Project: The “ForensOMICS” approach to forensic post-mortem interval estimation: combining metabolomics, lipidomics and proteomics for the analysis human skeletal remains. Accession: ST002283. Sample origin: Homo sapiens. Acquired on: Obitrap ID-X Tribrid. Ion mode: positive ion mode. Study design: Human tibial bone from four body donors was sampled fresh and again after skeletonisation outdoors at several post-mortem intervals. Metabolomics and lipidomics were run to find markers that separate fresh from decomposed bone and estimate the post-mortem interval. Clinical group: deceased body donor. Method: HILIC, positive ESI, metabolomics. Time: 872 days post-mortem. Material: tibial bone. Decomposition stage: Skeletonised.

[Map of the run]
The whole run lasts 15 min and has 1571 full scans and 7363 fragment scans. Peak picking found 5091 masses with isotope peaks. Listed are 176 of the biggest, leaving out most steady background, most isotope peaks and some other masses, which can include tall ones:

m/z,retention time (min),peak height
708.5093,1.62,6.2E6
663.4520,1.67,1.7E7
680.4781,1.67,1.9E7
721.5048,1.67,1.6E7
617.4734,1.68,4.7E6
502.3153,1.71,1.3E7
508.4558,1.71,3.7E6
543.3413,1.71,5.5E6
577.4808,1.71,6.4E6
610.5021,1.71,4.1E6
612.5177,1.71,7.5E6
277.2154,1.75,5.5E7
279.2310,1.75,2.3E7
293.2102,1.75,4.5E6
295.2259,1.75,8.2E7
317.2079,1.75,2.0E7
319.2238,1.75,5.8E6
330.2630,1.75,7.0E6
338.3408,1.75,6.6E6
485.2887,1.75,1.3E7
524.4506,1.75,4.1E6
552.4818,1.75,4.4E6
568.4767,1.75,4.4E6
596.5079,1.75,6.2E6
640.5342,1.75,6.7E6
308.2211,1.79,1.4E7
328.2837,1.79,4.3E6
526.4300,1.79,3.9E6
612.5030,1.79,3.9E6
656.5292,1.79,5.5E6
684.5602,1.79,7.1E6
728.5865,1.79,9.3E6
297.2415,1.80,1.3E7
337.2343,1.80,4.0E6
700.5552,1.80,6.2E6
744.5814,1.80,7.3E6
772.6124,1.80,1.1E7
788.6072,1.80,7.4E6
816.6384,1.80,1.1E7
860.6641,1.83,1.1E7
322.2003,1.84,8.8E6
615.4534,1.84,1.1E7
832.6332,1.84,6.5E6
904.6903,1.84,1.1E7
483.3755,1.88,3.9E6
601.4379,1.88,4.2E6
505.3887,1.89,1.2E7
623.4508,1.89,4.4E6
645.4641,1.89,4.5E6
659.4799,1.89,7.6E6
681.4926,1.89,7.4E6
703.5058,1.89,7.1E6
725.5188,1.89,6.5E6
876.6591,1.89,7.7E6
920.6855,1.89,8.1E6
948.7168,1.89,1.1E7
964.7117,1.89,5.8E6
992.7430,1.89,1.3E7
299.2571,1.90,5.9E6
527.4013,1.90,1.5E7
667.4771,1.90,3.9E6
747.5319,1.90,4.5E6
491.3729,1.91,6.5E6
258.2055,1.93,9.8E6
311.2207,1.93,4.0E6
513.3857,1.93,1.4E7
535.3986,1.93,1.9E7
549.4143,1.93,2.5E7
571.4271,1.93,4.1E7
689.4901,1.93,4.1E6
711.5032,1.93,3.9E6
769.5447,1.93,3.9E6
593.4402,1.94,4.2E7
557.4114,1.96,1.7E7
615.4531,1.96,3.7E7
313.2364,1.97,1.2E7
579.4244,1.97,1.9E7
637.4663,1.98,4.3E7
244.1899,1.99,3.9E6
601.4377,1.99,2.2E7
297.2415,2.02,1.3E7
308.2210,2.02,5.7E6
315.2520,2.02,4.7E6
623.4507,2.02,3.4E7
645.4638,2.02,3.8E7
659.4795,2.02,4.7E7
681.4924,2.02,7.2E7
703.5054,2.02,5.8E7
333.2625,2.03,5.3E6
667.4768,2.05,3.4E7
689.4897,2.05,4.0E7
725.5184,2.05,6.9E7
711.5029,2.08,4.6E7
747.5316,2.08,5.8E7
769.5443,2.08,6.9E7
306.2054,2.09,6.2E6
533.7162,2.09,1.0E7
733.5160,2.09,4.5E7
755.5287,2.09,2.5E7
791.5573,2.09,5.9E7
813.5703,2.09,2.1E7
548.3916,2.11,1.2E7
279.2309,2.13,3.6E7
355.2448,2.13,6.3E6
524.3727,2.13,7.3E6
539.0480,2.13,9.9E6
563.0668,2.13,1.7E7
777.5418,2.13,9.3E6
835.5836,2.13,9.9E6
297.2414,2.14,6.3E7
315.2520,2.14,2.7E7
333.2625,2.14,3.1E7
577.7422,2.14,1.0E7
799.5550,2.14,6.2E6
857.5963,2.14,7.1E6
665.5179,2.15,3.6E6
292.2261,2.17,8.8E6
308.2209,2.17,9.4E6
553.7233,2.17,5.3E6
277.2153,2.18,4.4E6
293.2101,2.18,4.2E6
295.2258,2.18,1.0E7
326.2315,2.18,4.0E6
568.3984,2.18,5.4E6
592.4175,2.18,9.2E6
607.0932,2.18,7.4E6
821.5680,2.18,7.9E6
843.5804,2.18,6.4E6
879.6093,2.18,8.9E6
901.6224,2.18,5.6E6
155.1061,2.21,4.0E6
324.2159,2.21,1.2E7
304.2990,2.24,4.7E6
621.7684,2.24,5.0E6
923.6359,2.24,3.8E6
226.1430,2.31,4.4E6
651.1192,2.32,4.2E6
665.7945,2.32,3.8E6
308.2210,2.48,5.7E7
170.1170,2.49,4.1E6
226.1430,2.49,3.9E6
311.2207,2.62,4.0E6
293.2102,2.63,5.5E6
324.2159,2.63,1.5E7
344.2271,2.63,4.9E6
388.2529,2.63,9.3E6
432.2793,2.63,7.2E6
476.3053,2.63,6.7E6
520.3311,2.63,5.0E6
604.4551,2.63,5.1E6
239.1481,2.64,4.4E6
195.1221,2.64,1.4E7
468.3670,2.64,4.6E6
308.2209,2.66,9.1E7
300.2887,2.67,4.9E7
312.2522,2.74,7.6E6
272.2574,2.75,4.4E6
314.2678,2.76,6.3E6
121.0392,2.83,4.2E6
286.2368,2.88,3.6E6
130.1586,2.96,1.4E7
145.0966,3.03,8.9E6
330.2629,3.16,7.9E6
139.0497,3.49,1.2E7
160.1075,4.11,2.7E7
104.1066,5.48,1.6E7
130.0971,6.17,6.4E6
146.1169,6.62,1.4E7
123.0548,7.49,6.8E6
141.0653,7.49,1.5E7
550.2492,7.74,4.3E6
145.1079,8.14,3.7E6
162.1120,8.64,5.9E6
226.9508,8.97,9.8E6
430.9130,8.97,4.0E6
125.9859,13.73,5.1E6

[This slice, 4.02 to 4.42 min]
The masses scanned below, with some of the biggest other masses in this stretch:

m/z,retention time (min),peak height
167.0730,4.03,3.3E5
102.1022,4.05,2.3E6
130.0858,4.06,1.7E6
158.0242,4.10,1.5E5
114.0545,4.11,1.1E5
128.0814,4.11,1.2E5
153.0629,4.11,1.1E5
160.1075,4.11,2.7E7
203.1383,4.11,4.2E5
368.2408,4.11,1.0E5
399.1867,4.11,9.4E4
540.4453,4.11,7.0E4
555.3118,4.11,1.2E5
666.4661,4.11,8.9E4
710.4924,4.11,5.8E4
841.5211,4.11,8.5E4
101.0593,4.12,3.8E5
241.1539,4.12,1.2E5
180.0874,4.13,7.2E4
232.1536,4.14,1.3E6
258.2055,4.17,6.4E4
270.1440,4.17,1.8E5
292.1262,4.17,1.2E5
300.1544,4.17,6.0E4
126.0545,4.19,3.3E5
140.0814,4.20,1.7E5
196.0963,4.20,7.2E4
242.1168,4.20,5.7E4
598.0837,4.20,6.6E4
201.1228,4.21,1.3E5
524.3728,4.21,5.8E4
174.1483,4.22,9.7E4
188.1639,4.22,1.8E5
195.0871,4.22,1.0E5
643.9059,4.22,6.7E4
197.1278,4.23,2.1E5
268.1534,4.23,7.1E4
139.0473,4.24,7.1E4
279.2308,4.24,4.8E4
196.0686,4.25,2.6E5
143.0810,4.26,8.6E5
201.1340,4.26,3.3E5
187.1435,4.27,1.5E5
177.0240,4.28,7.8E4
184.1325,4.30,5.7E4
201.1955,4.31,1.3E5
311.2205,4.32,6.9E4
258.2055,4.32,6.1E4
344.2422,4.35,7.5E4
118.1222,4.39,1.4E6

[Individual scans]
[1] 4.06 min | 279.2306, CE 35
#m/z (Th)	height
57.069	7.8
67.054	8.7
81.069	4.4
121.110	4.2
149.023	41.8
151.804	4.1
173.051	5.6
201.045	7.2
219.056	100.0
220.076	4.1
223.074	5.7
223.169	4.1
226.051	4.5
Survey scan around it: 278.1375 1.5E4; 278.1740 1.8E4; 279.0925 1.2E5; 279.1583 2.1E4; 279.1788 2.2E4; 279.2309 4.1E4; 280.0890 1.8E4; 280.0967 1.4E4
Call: The ion is C18H31O2+. This scan alone may not settle the call. The spectrum may be mixed.

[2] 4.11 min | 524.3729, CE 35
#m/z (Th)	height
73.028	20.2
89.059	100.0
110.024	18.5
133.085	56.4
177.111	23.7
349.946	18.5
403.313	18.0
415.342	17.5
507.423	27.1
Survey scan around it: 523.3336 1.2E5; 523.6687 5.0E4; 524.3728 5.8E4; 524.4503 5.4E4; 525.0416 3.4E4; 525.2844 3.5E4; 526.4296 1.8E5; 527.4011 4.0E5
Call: Unassigned.

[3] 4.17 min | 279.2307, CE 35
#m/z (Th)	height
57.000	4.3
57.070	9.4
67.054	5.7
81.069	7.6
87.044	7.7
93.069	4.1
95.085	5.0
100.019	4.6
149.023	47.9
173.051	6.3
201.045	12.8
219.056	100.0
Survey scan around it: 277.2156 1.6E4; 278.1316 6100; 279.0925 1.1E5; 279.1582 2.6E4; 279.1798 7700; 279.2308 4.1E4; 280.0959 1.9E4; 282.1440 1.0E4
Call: The ion is C18H31O2+. Much of the strong signal is not assigned to this ion. The spectrum may be mixed.

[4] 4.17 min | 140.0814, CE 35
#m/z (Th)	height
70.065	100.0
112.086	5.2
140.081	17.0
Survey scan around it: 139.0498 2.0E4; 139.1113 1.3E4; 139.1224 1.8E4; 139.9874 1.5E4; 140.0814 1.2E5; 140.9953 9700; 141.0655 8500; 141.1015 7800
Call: C6H10N3O+; most likely C6H9N3O as [M+H]+. No structure assigned.
Annotated peaks: 70.065 = C4H8N+ (C2H2N2O lost) | 112.086 = C5H10N3+ (CO lost) | 140.081 = C6H10N3O+ precursor

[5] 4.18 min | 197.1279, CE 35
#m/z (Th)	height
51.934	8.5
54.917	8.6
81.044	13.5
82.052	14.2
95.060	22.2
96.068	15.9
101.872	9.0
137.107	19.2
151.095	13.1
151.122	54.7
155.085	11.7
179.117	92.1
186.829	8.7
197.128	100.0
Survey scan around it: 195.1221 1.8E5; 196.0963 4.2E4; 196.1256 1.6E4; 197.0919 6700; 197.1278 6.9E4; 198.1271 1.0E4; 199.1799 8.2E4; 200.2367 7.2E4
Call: C10H17N2O2+; most likely C10H16N2O2 as [M+H]+. No structure assigned.
Structure candidates for C10H16N2O2 [M+H]+, most likely first: 7-(1H-imidazol-2-yl)heptanoic acid, O=C(O)CCCCCCc1ncc[nH]1, p=0.15 | 7-(1H-imidazol-5-yl)heptanoic acid, O=C(O)CCCCCCc1cnc[nH]1, p=0.08 | something else, p=0.77
Annotated peaks: 81.044 = C4H5N2+ | 95.060 = C5H7N2+ | 137.107 = C8H13N2+ (C2H4O2 lost) | 151.122 = C9H15N2+ (CH2O2 lost) | 179.117 = C10H15N2O+ (H2O lost) | 197.128 = C10H17N2O2+ precursor

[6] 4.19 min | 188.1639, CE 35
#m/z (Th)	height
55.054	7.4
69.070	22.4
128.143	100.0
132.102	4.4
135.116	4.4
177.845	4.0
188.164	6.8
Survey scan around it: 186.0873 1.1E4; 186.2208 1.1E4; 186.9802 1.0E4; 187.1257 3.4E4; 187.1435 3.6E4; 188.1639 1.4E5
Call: C10H22NO2+; most likely C10H21NO2 as [M+H]+. No structure assigned. Likely class: Carboxylic acids and derivatives.
Annotated peaks: 55.054 = C4H7+ | 69.070 = C5H9+ | 128.143 = C8H18N+ (C2H4O2 lost) | 132.102 = C6H14NO2+ (C4H8 lost) | 135.116 = C10H15+ (2 H2O + NH3 lost) | 188.164 = C10H22NO2+ precursor

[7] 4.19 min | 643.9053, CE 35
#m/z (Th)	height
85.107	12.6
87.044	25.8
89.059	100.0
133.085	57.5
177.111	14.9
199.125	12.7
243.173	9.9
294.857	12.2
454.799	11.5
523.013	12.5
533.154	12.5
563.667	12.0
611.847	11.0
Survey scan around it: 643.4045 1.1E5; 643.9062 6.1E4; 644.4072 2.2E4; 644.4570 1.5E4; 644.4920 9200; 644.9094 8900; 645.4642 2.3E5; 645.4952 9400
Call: Not annotated. The spectrum may be mixed.

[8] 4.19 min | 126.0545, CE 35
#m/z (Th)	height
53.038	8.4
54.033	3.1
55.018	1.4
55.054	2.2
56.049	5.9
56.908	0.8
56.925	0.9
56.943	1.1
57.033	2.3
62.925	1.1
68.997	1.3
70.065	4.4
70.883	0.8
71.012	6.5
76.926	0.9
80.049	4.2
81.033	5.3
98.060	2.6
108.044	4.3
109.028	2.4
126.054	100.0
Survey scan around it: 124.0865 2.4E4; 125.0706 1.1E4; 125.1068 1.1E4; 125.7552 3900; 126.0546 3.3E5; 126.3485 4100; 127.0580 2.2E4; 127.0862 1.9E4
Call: C6H8NO2+; most likely C6H7NO2 as [M+H]+. No structure assigned.
Structure candidates for C6H7NO2 [M+H]+, most likely first: 2-methyl-4H-1,4-oxazepin-5-one, CC1=CNC(=O)C=CO1, p=0.06 | Cc1occc(=O)c1N (in silico), p=0.04 | Cc1c(N)occc1=O (in silico), p=0.03 | something else, p=0.87
Annotated peaks: 53.038 = C4H5+ (C2H3NO2 lost) | 54.033 = C3H4N+ (C3H4O2 lost) | 55.018 = C3H3O+ (C3H5NO lost) | 55.054 = C4H7+ (C2HNO2 lost) | 56.049 = C3H6N+ (C3H2O2 lost) | 57.033 = C3H5O+ (C3H3NO lost) | 68.997 = C3HO2+ (C3H7N lost) | 70.065 = C4H8N+ (C2O2 lost) | 71.012 = C3H3O2+ (C3H5N lost) | 80.049 = C5H6N+ (CH2O2 lost) | 81.033 = C5H5O+ (CH3NO lost) | 98.060 = C5H8NO+ (CO lost) | 108.044 = C6H6NO+ (H2O lost) | 109.028 = C6H5O2+ (NH3 lost) | 126.054 = C6H8NO2+ precursor

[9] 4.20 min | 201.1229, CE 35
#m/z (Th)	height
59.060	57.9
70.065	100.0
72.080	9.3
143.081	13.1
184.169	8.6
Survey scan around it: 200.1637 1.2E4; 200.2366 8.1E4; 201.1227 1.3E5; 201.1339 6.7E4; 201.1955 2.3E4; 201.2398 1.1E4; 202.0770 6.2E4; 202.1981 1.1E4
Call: The ion is C9H17N2O3+.
Annotated peaks: 59.060 = C2H7N2+ | 70.065 = C4H8N+ | 72.080 = C4H10N+ | 143.081 = C6H11N2O2+ (C3H6O lost)

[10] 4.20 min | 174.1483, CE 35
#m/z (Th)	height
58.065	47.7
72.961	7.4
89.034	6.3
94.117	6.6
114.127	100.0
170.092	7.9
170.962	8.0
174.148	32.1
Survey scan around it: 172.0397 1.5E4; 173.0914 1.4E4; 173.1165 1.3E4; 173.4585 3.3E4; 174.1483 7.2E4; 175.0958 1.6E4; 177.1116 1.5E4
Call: C9H20NO2+; most likely C9H19NO2 as [M+H]+. No structure assigned. Likely class: Carboxylic acids and derivatives.
Structure candidates for C9H19NO2 [M+H]+, most likely first: Imagabalin, CCCC(C)CC(N)CC(=O)O, p=0.21 | something else, p=0.79
Annotated peaks: 58.065 = C3H8N+ | 114.127 = C7H16N+ (C2H4O2 lost) | 174.148 = C9H20NO2+ precursor

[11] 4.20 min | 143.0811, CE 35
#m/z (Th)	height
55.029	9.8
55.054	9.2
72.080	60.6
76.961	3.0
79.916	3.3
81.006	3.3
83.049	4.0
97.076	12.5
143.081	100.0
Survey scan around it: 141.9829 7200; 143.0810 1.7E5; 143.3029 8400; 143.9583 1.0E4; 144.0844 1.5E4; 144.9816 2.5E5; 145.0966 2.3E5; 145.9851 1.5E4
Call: The ion is C6H11N2O2+. Likely class: Carboxylic acids and derivatives.
Annotated peaks: 55.029 = C2H3N2+ (C4H8O2 lost) | 55.054 = C4H7+ (C2H4N2O2 lost) | 72.080 = C4H10N+ (C2HNO2 lost) | 83.049 = C5H7O+ (CH4N2O lost) | 97.076 = C5H9N2+ (CH2O2 lost) | 143.081 = C6H11N2O2+ precursor

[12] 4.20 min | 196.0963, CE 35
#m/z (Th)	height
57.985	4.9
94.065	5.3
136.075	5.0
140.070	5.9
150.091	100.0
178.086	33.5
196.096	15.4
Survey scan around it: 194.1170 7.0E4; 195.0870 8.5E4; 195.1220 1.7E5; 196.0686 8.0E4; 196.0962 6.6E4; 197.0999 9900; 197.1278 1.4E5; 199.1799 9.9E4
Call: C10H14NO3+; most likely C10H13NO3 as [M+H]+. No structure assigned. Likely class: Pyridines and derivatives.
Structure candidates for C10H13NO3 [M+H]+, most likely first: Cc1ccc(O)c(CCCC(=O)O)n1 (in silico), p=0.09 | 4-(6-methoxy-2-pyridinyl)butanoic acid, COc1cccc(CCCC(=O)O)n1, p=0.04 | something else, p=0.87
Annotated peaks: 94.065 = C6H8N+ | 136.075 = C8H10NO+ (C2H4O2 lost) | 140.070 = C7H10NO2+ (C3H4O lost) | 150.091 = C9H12NO+ (CH2O2 lost) | 178.086 = C10H12NO2+ (H2O lost) | 196.096 = C10H14NO3+ precursor

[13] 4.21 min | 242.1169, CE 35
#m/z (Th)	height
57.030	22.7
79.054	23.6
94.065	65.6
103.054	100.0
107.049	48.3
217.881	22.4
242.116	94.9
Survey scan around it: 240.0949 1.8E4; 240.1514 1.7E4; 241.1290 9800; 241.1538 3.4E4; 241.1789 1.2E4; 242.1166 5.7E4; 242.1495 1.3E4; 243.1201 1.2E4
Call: The ion is C15H16NO2+.
Structure candidates for C15H15NO2 [M+H]+, most likely first: 2-anilino-2-phenylpropanoic acid, CC(Nc1ccccc1)(C(=O)O)c1ccccc1, p=0.13 | 4-[[(3S)-3,4-dihydro-2H-1,4-benzoxazin-3-yl]methyl]phenol, Oc1ccc(CC2COc3ccccc3N2)cc1, p=0.07 | something else, p=0.80
Annotated peaks: 79.054 = C6H7+ | 94.065 = C6H8N+ | 103.054 = C8H7+ | 107.049 = C7H7O+ | 242.116 = C15H16NO2+ precursor

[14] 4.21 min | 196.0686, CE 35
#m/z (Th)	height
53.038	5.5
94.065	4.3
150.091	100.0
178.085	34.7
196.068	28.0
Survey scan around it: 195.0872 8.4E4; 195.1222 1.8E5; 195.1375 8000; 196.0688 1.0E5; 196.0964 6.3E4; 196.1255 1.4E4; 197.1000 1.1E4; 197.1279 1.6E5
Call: Ion formula probably C6H11N3NaO3+. This ion alone may not settle the call. Much of the strong signal is not assigned to this ion.

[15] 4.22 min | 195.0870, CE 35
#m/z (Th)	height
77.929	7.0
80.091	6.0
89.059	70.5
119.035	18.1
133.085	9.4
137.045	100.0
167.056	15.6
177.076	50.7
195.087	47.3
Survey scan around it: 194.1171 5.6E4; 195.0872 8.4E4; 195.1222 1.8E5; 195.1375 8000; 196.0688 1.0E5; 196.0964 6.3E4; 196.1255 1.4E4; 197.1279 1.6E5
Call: C8H11N4O2+; most likely C8H10N4O2 as [M+H]+. No structure assigned.
Structure candidates for C8H10N4O2 [M+H]+, most likely first: 9-(3-hydroxypropyl)-1H-purin-6-one, O=c1[nH]cnc2c1ncn2CCCO, p=0.17 | O=c1c2[nH]cnc2ncn1CCCO (in silico), p=0.11 | OCCCOc1ncnc2nc[nH]c12 (in silico), p=0.03 | something else, p=0.69
Annotated peaks: 119.035 = C5H3N4+ (C3H8O2 lost) | 137.045 = C5H5N4O+ (C3H6O lost) | 167.056 = C6H7N4O2+ (C2H4 lost) | 177.076 = C8H9N4O+ (H2O lost) | 195.087 = C8H11N4O2+ precursor

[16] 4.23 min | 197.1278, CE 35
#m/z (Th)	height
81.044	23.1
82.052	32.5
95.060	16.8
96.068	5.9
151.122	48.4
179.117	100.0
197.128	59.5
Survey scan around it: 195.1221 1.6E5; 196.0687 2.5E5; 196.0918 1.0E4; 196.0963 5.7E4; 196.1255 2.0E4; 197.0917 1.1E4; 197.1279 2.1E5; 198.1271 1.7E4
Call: C10H17N2O2+; most likely C10H16N2O2 as [M+H]+. No structure assigned. Likely class: Fatty Acyls.
Structure candidates for C10H16N2O2 [M+H]+, most likely first: 7-(1H-imidazol-5-yl)heptanoic acid, O=C(O)CCCCCCc1cnc[nH]1, p=0.48 | 7-(1H-imidazol-2-yl)heptanoic acid, O=C(O)CCCCCCc1ncc[nH]1, p=0.05 | something else, p=0.47
Annotated peaks: 81.044 = C4H5N2+ | 95.060 = C5H7N2+ | 151.122 = C9H15N2+ (CH2O2 lost) | 179.117 = C10H15N2O+ (H2O lost) | 197.128 = C10H17N2O2+ precursor

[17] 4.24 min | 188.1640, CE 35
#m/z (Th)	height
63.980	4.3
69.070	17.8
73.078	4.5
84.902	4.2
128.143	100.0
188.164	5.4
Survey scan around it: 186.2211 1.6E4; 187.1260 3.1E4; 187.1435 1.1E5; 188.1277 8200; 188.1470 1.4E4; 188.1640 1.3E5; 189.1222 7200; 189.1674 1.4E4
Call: The ion is C10H22NO2+.
Structure candidates for C10H21NO2 [M+H]+, most likely first: 3S-aminodecanoic acid, CCCCCCCC(N)CC(=O)O, p=0.14 | (6-amino-2-methylheptan-2-yl) acetate, CC(=O)OC(C)(C)CCCC(C)N, p=0.03 | something else, p=0.83
Annotated peaks: 69.070 = C5H9+ | 128.143 = C8H18N+ (C2H4O2 lost) | 188.164 = C10H22NO2+ precursor

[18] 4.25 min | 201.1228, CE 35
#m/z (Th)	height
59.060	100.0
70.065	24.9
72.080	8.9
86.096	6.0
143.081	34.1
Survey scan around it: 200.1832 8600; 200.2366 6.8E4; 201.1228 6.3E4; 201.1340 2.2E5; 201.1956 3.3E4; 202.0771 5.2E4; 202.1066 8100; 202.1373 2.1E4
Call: The ion is C9H17N2O3+.
Annotated peaks: 59.060 = C2H7N2+ | 70.065 = C4H8N+ | 72.080 = C4H10N+ | 86.096 = C5H12N+ | 143.081 = C6H11N2O2+ (C3H6O lost)

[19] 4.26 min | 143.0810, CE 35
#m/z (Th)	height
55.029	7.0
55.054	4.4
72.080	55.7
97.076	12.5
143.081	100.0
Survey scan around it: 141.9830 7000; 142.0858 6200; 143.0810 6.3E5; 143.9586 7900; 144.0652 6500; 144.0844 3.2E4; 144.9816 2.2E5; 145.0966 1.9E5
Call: The ion is C6H11N2O2+. Likely class: Carboxylic acids and derivatives.
Annotated peaks: 55.029 = C2H3N2+ (C4H8O2 lost) | 55.054 = C4H7+ (C2H4N2O2 lost) | 72.080 = C4H10N+ (C2HNO2 lost) | 97.076 = C5H9N2+ (CH2O2 lost) | 143.081 = C6H11N2O2+ precursor

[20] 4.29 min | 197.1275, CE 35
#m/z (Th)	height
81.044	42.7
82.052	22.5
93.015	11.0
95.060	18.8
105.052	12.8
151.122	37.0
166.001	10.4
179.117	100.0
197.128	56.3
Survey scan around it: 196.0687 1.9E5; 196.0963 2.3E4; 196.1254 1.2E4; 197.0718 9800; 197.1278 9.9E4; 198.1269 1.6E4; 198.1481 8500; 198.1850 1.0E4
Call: C10H17N2O2+; most likely C10H16N2O2 as [M+H]+. No structure assigned.
Structure candidates for C10H16N2O2 [M+H]+, most likely first: 7-(1H-imidazol-5-yl)heptanoic acid, O=C(O)CCCCCCc1cnc[nH]1, p=0.48 | 7-(1H-imidazol-2-yl)heptanoic acid, O=C(O)CCCCCCc1ncc[nH]1, p=0.05 | something else, p=0.47
Annotated peaks: 81.044 = C4H5N2+ | 95.060 = C5H7N2+ | 151.122 = C9H15N2+ (CH2O2 lost) | 179.117 = C10H15N2O+ (H2O lost) | 197.128 = C10H17N2O2+ precursor

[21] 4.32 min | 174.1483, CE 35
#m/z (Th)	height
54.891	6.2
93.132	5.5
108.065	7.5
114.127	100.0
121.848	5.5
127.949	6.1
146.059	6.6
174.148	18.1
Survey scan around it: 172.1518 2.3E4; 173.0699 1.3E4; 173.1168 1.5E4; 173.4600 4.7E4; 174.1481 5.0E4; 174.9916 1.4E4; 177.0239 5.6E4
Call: C9H20NO2+; most likely C9H19NO2 as [M+H]+. No structure assigned.
Structure candidates for C9H19NO2 [M+H]+, most likely first: Imagabalin, CCCC(C)CC(N)CC(=O)O, p=0.39 | something else, p=0.61
Annotated peaks: 114.127 = C7H16N+ (C2H4O2 lost) | 174.148 = C9H20NO2+ precursor

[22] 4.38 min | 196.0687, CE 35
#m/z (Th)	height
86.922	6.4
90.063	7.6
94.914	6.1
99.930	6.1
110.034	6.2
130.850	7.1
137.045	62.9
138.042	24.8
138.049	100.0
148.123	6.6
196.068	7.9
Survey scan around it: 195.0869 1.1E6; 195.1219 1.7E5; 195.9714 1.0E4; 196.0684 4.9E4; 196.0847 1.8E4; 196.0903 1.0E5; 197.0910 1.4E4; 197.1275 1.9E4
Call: The ion is C6H11N3NaO3+. This ion alone may not settle the call. The spectrum may be mixed.

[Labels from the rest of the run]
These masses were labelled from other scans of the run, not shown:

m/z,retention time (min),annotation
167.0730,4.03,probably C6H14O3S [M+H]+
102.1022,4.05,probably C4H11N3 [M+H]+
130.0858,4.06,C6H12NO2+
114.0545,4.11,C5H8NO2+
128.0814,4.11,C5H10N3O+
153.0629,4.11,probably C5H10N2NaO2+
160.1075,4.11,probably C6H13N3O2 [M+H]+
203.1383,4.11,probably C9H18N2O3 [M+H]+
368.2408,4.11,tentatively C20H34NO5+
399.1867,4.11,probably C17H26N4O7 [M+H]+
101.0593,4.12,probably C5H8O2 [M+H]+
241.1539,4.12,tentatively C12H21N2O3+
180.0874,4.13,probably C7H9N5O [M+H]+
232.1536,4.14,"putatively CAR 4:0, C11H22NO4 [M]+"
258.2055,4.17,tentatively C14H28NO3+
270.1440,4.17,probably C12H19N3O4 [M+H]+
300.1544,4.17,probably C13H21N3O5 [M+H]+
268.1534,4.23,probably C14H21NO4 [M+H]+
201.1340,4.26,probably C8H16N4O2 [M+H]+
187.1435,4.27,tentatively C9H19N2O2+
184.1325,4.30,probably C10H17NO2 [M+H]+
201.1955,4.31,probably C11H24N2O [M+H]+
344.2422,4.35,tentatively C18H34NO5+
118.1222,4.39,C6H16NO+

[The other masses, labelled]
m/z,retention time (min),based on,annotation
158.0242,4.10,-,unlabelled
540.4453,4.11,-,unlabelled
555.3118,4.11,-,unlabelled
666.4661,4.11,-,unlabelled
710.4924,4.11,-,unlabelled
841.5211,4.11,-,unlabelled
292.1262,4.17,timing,probably [M+Na]+ of the molecule that gives 270.1440 (C12H19N3O4)
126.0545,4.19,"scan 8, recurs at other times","probably C6H7NO2 [M+H]+ (perhaps background, or a peak's tail)"
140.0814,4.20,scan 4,probably C6H9N3O [M+H]+
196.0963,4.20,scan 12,probably C10H13NO3 [M+H]+
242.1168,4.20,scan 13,C15H16NO2+
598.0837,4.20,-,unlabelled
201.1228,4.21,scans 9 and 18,C9H17N2O3+
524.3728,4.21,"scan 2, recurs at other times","unlabelled (perhaps background, or a peak's tail)"
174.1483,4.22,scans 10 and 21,probably C9H19NO2 [M+H]+
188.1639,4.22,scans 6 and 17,probably C10H21NO2 [M+H]+
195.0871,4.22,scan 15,probably C8H10N4O2 [M+H]+
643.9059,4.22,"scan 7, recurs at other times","unlabelled (perhaps background, or a peak's tail)"
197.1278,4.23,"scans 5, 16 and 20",probably C10H16N2O2 [M+H]+
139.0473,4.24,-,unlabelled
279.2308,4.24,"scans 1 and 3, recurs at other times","probably C18H31O2+ (the spectrum may be mixed) (perhaps background, or a peak's tail)"
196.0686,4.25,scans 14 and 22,tentatively C6H11N3NaO3+ (the spectrum may be mixed)
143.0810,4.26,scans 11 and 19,C6H11N2O2+
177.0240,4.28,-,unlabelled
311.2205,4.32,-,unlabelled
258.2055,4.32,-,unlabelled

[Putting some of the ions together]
- At 4.17 min, 2 masses probably come from one molecule, C12H19N3O4: 270.1440 [M+H]+ and 292.1262 [M+Na]+.